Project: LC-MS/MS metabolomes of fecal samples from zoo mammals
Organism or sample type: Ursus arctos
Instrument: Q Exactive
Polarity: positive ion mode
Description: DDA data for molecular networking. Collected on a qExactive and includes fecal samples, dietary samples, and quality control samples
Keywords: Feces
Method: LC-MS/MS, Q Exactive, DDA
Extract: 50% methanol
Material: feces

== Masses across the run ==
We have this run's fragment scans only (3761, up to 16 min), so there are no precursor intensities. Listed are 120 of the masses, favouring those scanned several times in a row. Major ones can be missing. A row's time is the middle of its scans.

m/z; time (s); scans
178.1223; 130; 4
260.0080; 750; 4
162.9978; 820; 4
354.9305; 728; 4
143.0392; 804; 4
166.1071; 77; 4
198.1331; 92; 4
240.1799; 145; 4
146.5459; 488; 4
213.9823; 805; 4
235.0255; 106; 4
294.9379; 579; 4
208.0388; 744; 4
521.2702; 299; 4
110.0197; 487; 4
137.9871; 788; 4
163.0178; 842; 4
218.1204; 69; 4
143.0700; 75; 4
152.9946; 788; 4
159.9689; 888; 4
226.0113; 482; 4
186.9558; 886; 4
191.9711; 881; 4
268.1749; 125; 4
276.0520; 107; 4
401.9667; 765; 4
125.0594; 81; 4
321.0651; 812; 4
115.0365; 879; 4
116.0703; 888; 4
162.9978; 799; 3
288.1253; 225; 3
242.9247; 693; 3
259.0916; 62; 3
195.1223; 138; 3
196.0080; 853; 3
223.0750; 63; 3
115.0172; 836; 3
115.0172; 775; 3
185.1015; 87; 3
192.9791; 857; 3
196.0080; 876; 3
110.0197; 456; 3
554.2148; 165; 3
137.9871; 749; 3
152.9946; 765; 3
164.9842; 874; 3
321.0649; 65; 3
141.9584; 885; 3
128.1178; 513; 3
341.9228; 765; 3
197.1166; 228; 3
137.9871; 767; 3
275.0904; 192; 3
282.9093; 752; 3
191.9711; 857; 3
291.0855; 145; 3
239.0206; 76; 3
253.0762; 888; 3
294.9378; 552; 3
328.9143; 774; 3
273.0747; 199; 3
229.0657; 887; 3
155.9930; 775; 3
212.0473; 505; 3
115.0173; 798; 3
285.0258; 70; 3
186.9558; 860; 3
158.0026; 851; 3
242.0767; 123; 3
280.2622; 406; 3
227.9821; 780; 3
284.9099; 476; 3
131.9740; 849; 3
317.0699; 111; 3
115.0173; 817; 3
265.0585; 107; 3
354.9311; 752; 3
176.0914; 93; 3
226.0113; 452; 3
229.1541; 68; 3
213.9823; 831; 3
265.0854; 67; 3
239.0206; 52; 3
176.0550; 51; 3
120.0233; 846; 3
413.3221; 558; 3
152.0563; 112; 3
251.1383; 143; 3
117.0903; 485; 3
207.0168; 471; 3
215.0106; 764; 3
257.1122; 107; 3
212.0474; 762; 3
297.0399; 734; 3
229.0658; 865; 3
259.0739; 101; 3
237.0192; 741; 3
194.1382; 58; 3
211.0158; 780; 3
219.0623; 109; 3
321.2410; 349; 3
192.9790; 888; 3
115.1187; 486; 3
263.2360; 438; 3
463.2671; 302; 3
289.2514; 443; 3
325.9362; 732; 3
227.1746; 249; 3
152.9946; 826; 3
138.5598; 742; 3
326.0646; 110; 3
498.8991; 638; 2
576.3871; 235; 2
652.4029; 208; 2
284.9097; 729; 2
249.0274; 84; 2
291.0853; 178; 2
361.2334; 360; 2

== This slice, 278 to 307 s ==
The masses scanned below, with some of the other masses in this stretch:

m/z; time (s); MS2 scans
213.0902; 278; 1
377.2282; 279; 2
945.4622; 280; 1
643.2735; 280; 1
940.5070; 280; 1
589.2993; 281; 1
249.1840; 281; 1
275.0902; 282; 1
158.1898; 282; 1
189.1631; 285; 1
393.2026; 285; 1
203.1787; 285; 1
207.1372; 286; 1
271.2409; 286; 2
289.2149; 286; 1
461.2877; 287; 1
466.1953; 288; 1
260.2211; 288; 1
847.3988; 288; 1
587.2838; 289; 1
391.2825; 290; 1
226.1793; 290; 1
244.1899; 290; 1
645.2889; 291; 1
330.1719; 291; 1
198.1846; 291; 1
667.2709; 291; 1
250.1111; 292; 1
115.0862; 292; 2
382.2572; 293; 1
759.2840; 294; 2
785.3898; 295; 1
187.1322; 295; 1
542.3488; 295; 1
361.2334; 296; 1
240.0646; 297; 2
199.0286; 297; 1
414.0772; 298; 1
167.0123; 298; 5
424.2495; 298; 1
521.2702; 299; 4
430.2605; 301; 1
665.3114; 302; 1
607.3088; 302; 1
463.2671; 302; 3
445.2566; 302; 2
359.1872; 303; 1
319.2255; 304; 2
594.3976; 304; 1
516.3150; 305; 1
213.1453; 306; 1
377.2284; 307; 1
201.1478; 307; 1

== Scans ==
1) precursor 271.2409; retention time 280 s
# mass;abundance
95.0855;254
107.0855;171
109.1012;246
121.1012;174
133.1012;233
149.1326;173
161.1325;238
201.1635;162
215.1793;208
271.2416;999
Fragments: 161.1325 C12H17+, 109.1012 C8H13+, 95.0855 C7H11+. Composition C20H31+; not identified further.

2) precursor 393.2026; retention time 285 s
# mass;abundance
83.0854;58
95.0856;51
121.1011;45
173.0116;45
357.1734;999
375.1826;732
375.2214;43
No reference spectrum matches. No formula scored well. Fragments with one fitting formula: 95.0856 C7H11+, 83.0854 C6H11+.

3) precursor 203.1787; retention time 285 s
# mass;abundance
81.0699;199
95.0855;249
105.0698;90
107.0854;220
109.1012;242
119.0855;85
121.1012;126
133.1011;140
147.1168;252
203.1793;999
Peaks explained: 147.1168 C11H15+, 109.1012 C8H13+, 95.0855 C7H11+. Composition C15H23+; not identified further.

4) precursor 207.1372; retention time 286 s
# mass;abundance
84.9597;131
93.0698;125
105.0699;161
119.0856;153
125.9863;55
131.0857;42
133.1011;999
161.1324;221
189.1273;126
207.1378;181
Assigned product ions: 161.1324 C12H17+, 133.1011 C10H13+, 105.0699 C8H9+. Composition C13H19O2+; not identified further.

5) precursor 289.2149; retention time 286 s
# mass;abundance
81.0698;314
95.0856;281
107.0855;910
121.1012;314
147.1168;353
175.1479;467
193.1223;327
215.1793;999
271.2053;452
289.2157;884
Peaks explained: 271.2053 C19H27O+, 215.1793 C16H23+, 175.1479 C13H19+, 107.0855 C8H11+. Composition C19H29O2+; not identified further.

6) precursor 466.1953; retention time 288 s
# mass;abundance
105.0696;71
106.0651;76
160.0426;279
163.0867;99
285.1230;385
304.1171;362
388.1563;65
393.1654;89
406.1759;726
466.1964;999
Peaks explained: 406.1759 C23H24N3O4+, 285.1230 C16H17N2O3+. Likely formula C25H27N3O6 ([M+H]+, ion C25H28N3O6+). Class: Tetrapyrroles and derivatives.
Ranked candidates for C25H27N3O6 [M+H]+:
  Uroerythrin, C=CC1=C(C)C(=O)N=C1C=c1[nH]c(=Cc2[nH]c(O)c(C)c2CCC(=O)O)c(CCC(=O)O)c1C: 28%
  C=CC1=C(C)C(=Cc2[nH]c(C=C3NC(=O)C(C)=C3CCC(=O)O)c(CCC(=O)O)c2C)NC1=O: 22%
  other: 50%

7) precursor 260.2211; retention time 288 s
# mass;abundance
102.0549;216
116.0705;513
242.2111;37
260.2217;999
Fragments: 242.2111 C14H28NO2+, 116.0705 C5H10NO2+, 102.0549 C4H8NO2+. Likely formula C14H29NO3 ([M+H]+, ion C14H30NO3+).

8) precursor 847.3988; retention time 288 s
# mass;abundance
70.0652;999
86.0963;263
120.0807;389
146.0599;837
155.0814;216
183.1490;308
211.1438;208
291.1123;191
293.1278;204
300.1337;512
Assigned ions: 300.1337 C16H18N3O3+, 183.1490 C10H19N2O+, 146.0599 C9H8NO+, 120.0807 C8H10N+, 86.0963 C5H12N+, 70.0652 C4H8N+. Tentative composition C47H55N6O9+.

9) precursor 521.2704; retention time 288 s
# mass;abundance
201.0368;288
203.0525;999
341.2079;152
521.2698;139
Assigned ions: 341.2079 C20H30NaO3+, 203.0525 C6H12NaO6+, 201.0368 C6H10NaO6+. Likely formula C26H42O9 ([M+Na]+, ion C26H42NaO9+).

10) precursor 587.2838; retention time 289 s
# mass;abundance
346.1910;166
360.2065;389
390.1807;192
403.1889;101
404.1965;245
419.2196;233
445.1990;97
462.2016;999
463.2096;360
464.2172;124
Assigned product ions: 462.2016 C26H28N3O5+, 360.2065 C23H26N3O+. Likely formula C33H38N4O6 ([M+H]+, ion C33H39N4O6+). Class: Tetrapyrroles and derivatives.
Ranked candidates for C33H38N4O6 [M+H]+:
  C=CC1=C(C)C(=O)NC1=CC1=NC(=Cc2[nH]c(CC3NC(=O)C(CC)=C3C)c(C)c2CCC(=O)O)C(CCC(=O)O)=C1C (in silico): 12%
  other: 88%

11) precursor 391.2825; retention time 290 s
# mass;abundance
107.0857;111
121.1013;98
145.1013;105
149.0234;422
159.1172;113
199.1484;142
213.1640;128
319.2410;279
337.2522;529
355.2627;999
Peaks explained: 355.2627 C24H35O2+, 337.2522 C24H33O+, 319.2410 C24H31+, 149.0234 C8H5O3+. [M+H]+ of C24H38O4; probably 12-Ketolithocholic acid, CC(CCC(=O)O)C1CCC2C3CCC4CC(O)CCC4(C)C3CC(=O)C12C or a near isomer. Class: Steroids and steroid derivatives.
Ranked candidates for C24H38O4 [M+H]+:
  12-Ketolithocholic acid, CC(CCC(=O)O)C1CCC2C3CCC4CC(O)CCC4(C)C3CC(=O)C12C: 28%
  3beta-Hydroxy-11-oxo-5beta-cholan-24-oic Acid, CC(CCC(=O)O)C1CCC2C3CCC4CC(O)CCC4(C)C3C(=O)CC12C: 12%
  3alpha,7beta-Dihydroxy-5beta-chol-22-en-24-oic Acid, CC(C=CC(=O)O)C1CCC2C3C(O)CC4CC(O)CCC4(C)C3CCC12C: 6%
  7beta-Hydroxy-12-oxo-5beta-cholan-24-oic Acid, CC(CCC(=O)O)C1CCC2C3C(O)CC4CCCCC4(C)C3CC(=O)C12C: 5%
  other: 49%

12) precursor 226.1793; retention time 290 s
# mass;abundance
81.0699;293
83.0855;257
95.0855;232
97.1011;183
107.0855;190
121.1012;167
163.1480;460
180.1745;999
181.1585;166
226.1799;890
Fragment formulas: 180.1745 C12H22N+, 163.1480 C12H19+. Composition C13H24NO2+; not identified further.

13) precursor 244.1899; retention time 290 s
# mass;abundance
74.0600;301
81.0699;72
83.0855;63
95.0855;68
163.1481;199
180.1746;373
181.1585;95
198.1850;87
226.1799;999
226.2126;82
Peaks explained: 226.1799 C13H24NO2+, 180.1746 C12H22N+, 74.0600 C3H8NO+. Likely formula C13H25NO3 ([M+H]+, ion C13H26NO3+). Class: Fatty Acyls.
Ranked candidates for C13H25NO3 [M+H]+:
  13-amino-13-oxotridecanoic acid, NC(=O)CCCCCCCCCCCC(=O)O (in silico): 21%
  other: 79%

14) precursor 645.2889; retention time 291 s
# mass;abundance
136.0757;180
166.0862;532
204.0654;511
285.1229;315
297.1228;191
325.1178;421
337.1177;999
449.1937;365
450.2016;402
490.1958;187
Assigned ions: 337.1177 C19H17N2O4+, 325.1178 C18H17N2O4+, 204.0654 C11H10NO3+, 166.0862 C9H12NO2+. Likely formula C35H40N4O8 ([M+H]+, ion C35H41N4O8+). Class: Tetrapyrroles and derivatives.
Ranked candidates for C35H40N4O8 [M+H]+:
  C=CC1=C(C)C(Cc2[nH]c(C3c4[nH]c(Cc5[nH]c(C=O)c(C)c5CCO)c(C)c4C(=O)C3C(=O)OC)c(CCC(=O)O)c2C)NC1=O: 48%
  other: 52%

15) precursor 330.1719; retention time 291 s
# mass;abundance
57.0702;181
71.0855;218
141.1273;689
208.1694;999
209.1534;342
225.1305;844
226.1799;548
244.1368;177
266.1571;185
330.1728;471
Fragment formulas: 225.1305 C13H21OS+, 208.1694 C13H22NO+, 141.1273 C9H17O+. Composition C16H28NO4S+; not identified further. Class: Carboxylic acids and derivatives.

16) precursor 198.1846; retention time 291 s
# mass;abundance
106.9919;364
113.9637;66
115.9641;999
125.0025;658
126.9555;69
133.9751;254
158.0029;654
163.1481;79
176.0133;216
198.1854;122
Tentative composition C12H24NO+. Much of the strong signal is not assigned to this ion.

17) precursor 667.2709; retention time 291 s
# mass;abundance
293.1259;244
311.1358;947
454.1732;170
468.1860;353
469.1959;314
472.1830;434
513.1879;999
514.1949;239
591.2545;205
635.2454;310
Elutes with scan 14, and together they fit one molecule, C35H40N4O8, as [M+H]+ there and [M+Na]+ here. That would make the ion C35H40N4NaO8+.
Ranked candidates for C35H40N4O8 [M+Na]+:
  C=CC1=C(C)C(Cc2[nH]c(C3c4[nH]c(Cc5[nH]c(C=O)c(C)c5CCO)c(C)c4C(=O)C3C(=O)OC)c(CCC(=O)O)c2C)NC1=O: 22%
  other: 78%

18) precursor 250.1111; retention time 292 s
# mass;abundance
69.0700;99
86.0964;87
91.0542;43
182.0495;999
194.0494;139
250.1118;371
Fragment formulas: 194.0494 C7H8N5S+, 182.0495 C6H8N5S+, 69.0700 C5H9+. Tentatively N-(3-methylbut-2-enyl)-2-methylsulfanyl-7H-purin-6-amine, CSc1nc(NCC=C(C)C)c2[nH]cnc2n1 (C11H15N5S, [M+H]+).
Ranked candidates for C11H15N5S [M+H]+:
  N-(3-methylbut-2-enyl)-2-methylsulfanyl-7H-purin-6-amine, CSc1nc(NCC=C(C)C)c2[nH]cnc2n1: 61%
  other: 39%

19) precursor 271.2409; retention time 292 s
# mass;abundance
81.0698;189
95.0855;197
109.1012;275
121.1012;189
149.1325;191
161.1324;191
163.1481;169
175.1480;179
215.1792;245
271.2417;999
Fragment formulas: 215.1792 C16H23+, 109.1012 C8H13+. Composition C20H31+; not identified further.

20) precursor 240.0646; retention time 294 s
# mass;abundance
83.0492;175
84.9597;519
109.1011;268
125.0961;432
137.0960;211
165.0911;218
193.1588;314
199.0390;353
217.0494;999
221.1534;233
Reads as calcium adduct ion (CaC8H14N3O3+). This scan alone may not settle the call.

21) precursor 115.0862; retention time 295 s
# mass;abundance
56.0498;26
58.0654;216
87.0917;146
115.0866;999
Fragments: 87.0917 C4H11N2+, 58.0654 C3H8N+, 56.0498 C3H6N+. Tentatively 1,3-Dimethyl-2-imidazolidinone, CN1CCN(C)C1=O (C5H10N2O, [M+H]+).
Ranked candidates for C5H10N2O [M+H]+:
  1,3-Dimethyl-2-imidazolidinone, CN1CCN(C)C1=O: 68%
  1-methylpiperazin-2-one, CN1CCNCC1=O: 7%
  other: 25%

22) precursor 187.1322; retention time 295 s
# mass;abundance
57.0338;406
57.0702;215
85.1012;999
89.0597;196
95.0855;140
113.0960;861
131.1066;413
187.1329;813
Fragment formulas: 131.1066 C7H15O2+, 113.0960 C7H13O+, 85.1012 C6H13+. Tentatively [(2R)-2,3-dihydroxypropyl] heptanoate, CCCCCCC(=O)OCC(O)CO (C10H20O4, [M+H-H2O]+).
Ranked candidates for C10H20O4 [M+H-H2O]+:
  [(2R)-2,3-dihydroxypropyl] heptanoate, CCCCCCC(=O)OCC(O)CO: 51%
  1,3-dihydroxypropan-2-yl heptanoate, CCCCCCC(=O)OC(CO)CO: 5%
  other: 44%

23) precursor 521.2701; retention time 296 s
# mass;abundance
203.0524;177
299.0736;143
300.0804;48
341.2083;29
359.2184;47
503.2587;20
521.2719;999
Peaks explained: 359.2184 C20H32NaO4+, 341.2083 C20H30NaO3+, 299.0736 C11H16NaO8+, 203.0524 C6H12NaO6+. Likely formula C26H42O9 ([M+Na]+, ion C26H42NaO9+).

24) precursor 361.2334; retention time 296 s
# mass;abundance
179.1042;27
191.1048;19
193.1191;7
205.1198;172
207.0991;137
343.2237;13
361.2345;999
Fragment formulas: 207.0991 C10H16NaO3+, 205.1198 C11H18NaO2+. Tentative composition C20H34NaO4+. Class: Prenol lipids.

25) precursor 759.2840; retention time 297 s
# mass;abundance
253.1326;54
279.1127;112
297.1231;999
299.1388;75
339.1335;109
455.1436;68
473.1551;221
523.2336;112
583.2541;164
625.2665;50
Fragment formulas: 473.1551 C23H25N2O9+, 297.1231 C17H17N2O3+, 279.1127 C17H15N2O2+. Likely formula C39H42N4O12 ([M+H]+, ion C39H43N4O12+). Class: Tetrapyrroles and derivatives.

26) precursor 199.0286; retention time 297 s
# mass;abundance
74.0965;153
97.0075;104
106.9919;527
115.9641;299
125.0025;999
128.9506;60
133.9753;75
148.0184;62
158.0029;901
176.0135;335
Reads as inorganic or metal-containing ion. This scan alone may not settle the call.

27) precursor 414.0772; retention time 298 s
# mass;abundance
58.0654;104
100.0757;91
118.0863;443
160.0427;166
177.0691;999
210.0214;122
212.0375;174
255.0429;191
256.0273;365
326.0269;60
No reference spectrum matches. Candidate ion formulas, none certain: C16H20N3O6S2+, score 0.76. The first would be C16H19N3O6S2 as [M+H]+. Fragments with one fitting formula: 118.0863 C5H12NO2+, 100.0757 C5H10NO+, 58.0654 C3H8N+.

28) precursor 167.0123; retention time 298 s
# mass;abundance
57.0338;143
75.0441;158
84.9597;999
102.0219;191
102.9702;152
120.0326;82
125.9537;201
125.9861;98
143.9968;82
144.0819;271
Reads as calcium adduct ion (CaC5H7N2O2+).

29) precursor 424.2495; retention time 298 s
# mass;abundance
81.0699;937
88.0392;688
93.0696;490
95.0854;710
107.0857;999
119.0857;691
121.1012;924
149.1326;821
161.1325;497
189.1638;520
Tentative composition C23H38NO4S+.

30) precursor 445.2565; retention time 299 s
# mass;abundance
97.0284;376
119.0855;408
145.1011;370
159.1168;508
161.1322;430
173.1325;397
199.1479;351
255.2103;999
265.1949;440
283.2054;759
Assigned ions: 283.2054 C20H27O+, 255.2103 C19H27+. Composition C26H37O6+; not identified further.

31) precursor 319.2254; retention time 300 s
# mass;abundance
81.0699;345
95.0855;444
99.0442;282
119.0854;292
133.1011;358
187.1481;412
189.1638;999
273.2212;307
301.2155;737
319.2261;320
Assigned product ions: 301.2155 C20H29O2+, 189.1638 C14H21+, 187.1481 C14H19+, 95.0855 C7H11+. Composition C20H31O3+; not identified further.

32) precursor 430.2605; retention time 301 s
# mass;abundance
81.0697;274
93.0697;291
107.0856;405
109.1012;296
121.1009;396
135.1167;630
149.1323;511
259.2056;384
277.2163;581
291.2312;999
Fragment formulas: 291.2312 C19H31O2+, 277.2163 C18H29O2+, 135.1167 C10H15+. Likely formula C22H39NO5S ([M+H]+, ion C22H40NO5S+).

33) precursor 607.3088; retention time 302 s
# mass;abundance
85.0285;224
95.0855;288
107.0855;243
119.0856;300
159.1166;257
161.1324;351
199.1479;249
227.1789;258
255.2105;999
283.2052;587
Fragment formulas: 283.2052 C20H27O+, 255.2105 C19H27+, 227.1789 C17H23+, 161.1324 C12H17+, 119.0856 C9H11+, 95.0855 C7H11+. Tentative composition C32H47O11+.

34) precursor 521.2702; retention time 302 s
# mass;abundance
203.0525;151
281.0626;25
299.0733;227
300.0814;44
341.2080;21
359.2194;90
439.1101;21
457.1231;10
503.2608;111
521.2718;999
Fragments: 503.2608 C26H40NaO8+, 359.2194 C20H32NaO4+, 341.2080 C20H30NaO3+, 299.0733 C11H16NaO8+, 281.0626 C11H14NaO7+, 203.0525 C6H12NaO6+. Likely formula C26H42O9 ([M+Na]+, ion C26H42NaO9+).

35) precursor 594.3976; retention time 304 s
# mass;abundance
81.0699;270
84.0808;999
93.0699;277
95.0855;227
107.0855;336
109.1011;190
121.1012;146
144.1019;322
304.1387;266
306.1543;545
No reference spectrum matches. Candidate ion formulas, none certain: C33H56NO8+, score 0.87. Under C33H56NO8+: assigned product ions: 306.1543 C13H24NO7+, 107.0855 C8H11+, 93.0699 C7H9+, 81.0699 C6H9+.

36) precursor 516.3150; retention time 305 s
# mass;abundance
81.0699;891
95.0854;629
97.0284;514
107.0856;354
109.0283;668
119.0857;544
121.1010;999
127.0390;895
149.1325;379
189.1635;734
Assigned ions: 189.1635 C14H21+, 127.0390 C6H7O3+, 121.1010 C9H13+, 81.0699 C6H9+. Tentative composition C26H46NO9+.

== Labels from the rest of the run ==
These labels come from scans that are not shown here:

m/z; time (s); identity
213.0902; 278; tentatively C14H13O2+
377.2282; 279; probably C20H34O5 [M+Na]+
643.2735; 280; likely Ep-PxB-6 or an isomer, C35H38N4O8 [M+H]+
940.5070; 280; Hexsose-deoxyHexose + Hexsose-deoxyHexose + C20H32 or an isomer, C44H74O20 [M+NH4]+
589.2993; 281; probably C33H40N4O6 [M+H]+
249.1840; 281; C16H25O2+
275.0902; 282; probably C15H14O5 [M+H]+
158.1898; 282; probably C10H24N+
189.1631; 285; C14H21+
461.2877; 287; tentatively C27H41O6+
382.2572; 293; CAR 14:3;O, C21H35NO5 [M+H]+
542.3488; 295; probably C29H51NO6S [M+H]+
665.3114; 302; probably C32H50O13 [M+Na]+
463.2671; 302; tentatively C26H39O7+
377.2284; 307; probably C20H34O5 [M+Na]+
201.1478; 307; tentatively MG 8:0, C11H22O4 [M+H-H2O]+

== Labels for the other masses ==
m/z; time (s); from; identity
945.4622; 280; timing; probably [M+Na]+ of the molecule that gives 940.5070 (C44H74O20)
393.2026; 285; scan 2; unknown
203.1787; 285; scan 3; C15H23+
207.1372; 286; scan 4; C13H19O2+
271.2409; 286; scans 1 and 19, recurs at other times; C20H31+ (perhaps background, or a peak's tail)
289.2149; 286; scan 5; C19H29O2+
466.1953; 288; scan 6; probably C25H27N3O6 [M+H]+
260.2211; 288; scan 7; probably C14H29NO3 [M+H]+
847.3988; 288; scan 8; tentatively C47H55N6O9+
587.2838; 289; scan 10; probably C33H38N4O6 [M+H]+
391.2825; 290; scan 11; likely 12-Ketolithocholic acid or an isomer, C24H38O4 [M+H]+
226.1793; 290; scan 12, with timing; probably [M+H-H2O]+ of the molecule that gives 244.1899 (C13H25NO3)
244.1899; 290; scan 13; probably C13H25NO3 [M+H]+
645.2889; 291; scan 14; probably C35H40N4O8 [M+H]+
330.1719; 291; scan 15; C16H28NO4S+
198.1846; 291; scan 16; tentatively C12H24NO+ (the spectrum may be mixed)
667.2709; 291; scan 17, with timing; probably [M+Na]+ of the molecule that gives 645.2889 (C35H40N4O8)
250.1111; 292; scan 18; tentatively N-(3-methylbut-2-enyl)-2-methylsulfanyl-7H-purin-6-amine, C11H15N5S [M+H]+
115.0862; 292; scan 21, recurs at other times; tentatively 1,3-Dimethyl-2-imidazolidinone, C5H10N2O [M+H]+ (perhaps background, or a peak's tail)
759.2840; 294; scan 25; probably C39H42N4O12 [M+H]+
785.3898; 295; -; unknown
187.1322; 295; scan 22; tentatively [(2R)-2,3-dihydroxypropyl] heptanoate, C10H20O4 [M+H-H2O]+
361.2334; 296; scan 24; tentatively C20H34NaO4+
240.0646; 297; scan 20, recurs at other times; probably a calcium adduct ion (perhaps background, or a peak's tail)
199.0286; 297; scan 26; probably an inorganic or metal-containing ion
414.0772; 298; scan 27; unknown
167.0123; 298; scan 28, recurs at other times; probably a calcium adduct ion (perhaps background, or a peak's tail)
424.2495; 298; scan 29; tentatively C23H38NO4S+
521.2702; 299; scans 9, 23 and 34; probably C26H42O9 [M+Na]+
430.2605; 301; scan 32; probably C22H39NO5S [M+H]+
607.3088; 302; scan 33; tentatively C32H47O11+
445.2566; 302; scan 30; C26H37O6+
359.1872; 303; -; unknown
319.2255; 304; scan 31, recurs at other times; C20H31O3+ (perhaps background, or a peak's tail)
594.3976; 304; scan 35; unknown
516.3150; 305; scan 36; tentatively C26H46NO9+
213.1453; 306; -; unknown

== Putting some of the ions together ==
- At 280 s, 2 masses probably come from one molecule, Hexsose-deoxyHexose + Hexsose-deoxyHexose + C20H32 or an isomer (C44H74O20): 940.5070 [M+NH4]+ and 945.4622 [M+Na]+.
- At 290 s, 2 masses probably come from one molecule, C13H25NO3: 244.1899 [M+H]+ and 226.1793 [M+H-H2O]+.
- At 291 s, 2 masses probably come from one molecule, C35H40N4O8: 645.2889 [M+H]+ and 667.2709 [M+Na]+.